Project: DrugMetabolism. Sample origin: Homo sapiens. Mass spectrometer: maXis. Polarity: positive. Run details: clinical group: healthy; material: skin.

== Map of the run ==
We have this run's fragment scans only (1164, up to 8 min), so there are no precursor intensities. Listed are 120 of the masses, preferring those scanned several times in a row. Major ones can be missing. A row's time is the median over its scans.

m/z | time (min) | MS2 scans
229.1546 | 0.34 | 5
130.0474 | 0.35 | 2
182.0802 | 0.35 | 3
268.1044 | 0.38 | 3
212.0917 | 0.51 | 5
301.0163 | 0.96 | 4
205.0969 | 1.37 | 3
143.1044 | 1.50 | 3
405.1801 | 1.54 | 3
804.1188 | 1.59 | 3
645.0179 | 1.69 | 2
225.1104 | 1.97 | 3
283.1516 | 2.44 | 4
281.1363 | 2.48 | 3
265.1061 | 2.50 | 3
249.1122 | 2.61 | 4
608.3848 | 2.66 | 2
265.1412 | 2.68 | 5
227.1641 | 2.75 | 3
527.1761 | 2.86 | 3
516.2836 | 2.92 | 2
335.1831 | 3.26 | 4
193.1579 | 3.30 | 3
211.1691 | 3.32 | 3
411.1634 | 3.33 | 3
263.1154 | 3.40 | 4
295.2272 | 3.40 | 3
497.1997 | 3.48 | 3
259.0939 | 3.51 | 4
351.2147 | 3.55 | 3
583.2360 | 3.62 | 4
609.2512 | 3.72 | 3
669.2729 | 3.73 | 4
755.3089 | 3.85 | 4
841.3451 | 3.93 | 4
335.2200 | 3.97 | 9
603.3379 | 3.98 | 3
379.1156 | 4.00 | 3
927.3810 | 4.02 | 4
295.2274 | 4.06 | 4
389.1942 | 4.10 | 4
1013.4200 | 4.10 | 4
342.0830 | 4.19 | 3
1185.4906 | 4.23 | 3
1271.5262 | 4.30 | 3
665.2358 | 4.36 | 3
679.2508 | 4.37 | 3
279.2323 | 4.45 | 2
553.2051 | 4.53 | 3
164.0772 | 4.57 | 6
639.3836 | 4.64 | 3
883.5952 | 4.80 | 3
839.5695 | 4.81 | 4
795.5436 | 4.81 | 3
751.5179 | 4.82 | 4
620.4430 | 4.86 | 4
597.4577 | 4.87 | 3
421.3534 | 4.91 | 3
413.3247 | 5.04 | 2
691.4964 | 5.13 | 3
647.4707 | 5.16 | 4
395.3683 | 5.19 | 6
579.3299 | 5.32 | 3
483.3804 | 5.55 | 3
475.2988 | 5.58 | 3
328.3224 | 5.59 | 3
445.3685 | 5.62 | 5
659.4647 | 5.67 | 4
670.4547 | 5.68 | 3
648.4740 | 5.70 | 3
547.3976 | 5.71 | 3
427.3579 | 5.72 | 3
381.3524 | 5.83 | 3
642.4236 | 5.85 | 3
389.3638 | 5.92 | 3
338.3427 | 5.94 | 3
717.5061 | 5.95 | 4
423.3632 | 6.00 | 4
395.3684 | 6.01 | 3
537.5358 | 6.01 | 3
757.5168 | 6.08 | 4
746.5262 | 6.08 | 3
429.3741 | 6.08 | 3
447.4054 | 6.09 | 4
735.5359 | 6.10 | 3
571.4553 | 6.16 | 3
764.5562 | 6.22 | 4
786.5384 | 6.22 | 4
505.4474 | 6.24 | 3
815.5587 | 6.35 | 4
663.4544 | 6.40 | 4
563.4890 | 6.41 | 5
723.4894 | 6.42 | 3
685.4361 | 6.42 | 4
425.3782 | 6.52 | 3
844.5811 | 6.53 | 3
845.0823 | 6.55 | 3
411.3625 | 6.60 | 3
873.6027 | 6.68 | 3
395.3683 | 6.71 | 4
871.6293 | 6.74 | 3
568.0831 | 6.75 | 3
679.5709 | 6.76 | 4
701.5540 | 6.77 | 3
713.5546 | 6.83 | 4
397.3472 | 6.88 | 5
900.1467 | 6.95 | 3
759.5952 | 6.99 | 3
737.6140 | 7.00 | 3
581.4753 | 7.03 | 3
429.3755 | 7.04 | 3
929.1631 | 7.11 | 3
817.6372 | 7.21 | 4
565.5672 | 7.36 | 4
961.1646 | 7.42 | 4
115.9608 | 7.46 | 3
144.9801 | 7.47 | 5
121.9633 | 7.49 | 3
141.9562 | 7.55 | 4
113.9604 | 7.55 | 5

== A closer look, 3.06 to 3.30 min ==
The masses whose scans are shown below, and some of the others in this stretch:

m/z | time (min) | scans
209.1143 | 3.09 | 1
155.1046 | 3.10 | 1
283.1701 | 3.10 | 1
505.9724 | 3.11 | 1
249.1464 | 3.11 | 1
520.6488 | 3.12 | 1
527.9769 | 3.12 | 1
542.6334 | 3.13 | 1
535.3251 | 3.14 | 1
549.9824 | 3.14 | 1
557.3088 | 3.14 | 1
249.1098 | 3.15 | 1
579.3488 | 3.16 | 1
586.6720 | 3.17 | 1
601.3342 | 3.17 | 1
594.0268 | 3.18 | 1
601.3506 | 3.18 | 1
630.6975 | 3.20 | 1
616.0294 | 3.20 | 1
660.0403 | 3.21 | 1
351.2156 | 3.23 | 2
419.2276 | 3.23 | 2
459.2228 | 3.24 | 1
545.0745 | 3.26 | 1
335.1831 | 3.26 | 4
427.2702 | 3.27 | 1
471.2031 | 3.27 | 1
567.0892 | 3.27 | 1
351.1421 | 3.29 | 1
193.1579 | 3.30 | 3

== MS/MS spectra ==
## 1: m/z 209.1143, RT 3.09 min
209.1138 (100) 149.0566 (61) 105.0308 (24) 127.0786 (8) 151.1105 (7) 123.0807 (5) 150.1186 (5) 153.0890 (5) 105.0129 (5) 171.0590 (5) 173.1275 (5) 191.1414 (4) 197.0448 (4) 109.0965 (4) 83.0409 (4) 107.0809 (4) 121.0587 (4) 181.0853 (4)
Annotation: Ion formula probably C10H18NaO3+.
Peak formulas, by exact mass: 209.1138 precursor | 151.1105 C10H15O+ | 149.0566 C7H10NaO2+ (C3H8O lost) | 123.0807 C8H11O+ | 105.0308 C5H6NaO+

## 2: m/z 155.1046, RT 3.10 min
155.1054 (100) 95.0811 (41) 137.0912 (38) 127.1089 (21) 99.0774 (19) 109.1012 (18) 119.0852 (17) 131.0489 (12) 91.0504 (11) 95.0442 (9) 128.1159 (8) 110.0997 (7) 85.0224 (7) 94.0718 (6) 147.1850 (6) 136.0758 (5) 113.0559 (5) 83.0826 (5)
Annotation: Losses from the precursor: CO to 127.1089.

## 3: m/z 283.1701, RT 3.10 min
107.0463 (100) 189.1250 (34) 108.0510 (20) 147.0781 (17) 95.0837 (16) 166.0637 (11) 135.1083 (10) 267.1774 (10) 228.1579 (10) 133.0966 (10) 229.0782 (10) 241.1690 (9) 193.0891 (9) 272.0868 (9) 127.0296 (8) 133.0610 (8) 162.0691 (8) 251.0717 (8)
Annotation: Ion formula probably C19H23O2+. A better scan would help confirm this. Much of the strong signal is not assigned to this ion.

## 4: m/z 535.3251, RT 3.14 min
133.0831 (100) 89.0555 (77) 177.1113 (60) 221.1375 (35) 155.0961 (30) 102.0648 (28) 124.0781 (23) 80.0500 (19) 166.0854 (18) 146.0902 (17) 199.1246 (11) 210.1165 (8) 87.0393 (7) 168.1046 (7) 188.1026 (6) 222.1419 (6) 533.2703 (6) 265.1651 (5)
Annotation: By mass alone: 146.0902 C5H12N3O2+, 80.0500 C5H6N+.

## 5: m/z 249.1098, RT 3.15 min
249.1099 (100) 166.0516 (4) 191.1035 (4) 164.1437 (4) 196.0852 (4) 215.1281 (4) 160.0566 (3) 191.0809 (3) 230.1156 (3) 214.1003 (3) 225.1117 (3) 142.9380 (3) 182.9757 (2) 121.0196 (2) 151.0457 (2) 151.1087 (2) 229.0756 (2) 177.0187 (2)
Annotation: Ion formula probably C12H18NaO4+. Another ion of the same compound would help confirm this.

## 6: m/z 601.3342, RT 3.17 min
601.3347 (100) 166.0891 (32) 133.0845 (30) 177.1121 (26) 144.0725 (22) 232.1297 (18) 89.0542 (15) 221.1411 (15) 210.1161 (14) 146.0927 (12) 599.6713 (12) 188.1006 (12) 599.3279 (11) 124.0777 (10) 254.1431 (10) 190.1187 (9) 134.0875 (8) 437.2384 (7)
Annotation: Ion formula probably C32H50NaO9+. Another ion of the same compound would help confirm this.

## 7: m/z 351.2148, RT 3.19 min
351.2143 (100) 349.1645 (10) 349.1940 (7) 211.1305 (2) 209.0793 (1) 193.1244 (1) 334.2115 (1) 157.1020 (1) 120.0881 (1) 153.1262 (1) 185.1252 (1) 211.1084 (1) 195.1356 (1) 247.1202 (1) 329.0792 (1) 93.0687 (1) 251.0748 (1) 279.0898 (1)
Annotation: Ion formula probably C18H32NaO5+. A better scan would help confirm this.

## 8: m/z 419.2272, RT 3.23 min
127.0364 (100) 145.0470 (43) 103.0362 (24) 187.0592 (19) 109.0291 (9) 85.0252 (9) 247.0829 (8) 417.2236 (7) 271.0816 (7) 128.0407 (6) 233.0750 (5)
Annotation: Ion formula probably C20H35O9+. A better scan would help confirm this. Much of the strong signal is not assigned to this ion.

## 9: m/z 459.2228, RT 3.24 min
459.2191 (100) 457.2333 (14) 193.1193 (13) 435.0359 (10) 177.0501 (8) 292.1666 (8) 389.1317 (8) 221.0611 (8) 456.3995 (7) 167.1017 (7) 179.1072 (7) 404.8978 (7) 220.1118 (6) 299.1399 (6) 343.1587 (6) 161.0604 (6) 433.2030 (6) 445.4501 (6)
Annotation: Ion formula probably C20H36NaO10+. A better scan would help confirm this.

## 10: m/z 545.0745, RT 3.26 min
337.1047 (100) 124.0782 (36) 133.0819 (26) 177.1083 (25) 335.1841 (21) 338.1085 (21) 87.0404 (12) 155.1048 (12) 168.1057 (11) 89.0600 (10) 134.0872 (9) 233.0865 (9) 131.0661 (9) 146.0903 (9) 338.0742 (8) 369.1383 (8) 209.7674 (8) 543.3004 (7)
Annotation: By mass alone: 146.0903 C5H12N3O2+, 89.0600 C4H9O2+.

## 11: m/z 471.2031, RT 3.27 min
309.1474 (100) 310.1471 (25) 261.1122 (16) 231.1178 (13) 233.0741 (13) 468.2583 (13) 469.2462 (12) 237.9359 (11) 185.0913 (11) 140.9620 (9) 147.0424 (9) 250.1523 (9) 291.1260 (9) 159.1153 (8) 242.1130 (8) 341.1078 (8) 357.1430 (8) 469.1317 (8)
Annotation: Ion formula probably C26H31O8+. A better scan would help confirm this.
Peak formulas, by exact mass: 309.1474 C20H21O3+ | 261.1122 C15H17O4+ | 231.1178 C18H15+ | 159.1153 C12H15+ | 147.0424 C9H7O2+

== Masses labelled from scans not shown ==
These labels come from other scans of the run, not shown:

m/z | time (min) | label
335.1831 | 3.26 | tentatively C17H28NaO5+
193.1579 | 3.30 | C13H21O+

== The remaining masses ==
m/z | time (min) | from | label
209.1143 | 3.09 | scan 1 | tentatively C10H18NaO3+
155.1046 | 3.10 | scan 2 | unknown
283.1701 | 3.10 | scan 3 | tentatively C19H23O2+ (the spectrum may be mixed)
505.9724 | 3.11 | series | probably a PEG-type polymer or detergent, in a series with steps of C2H4O
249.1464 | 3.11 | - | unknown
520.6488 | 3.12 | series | probably a PEG-type polymer or detergent, in a series with steps of C2H4O
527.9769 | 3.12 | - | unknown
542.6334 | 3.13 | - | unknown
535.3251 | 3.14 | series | probably a PEG-type polymer or detergent, in a series with steps of C2H4O
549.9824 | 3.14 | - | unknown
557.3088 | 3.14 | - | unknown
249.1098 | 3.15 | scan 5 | tentatively C12H18NaO4+
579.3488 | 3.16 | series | probably a PEG-type polymer or detergent, in a series with steps of C2H4O
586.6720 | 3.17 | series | probably a PEG-type polymer or detergent, in a series with steps of C2H4O
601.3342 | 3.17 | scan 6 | tentatively C32H50NaO9+
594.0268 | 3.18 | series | probably a PEG-type polymer or detergent, in a series with steps of C2H4O
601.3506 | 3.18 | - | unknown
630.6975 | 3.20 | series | probably a PEG-type polymer or detergent, in a series with steps of C2H4O
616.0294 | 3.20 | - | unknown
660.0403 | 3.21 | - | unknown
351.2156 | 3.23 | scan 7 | tentatively C18H32NaO5+
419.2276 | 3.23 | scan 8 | tentatively C20H35O9+ (the spectrum may be mixed)
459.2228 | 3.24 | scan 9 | tentatively C20H36NaO10+
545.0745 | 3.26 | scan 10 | unknown
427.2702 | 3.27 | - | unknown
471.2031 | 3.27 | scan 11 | tentatively C26H31O8+
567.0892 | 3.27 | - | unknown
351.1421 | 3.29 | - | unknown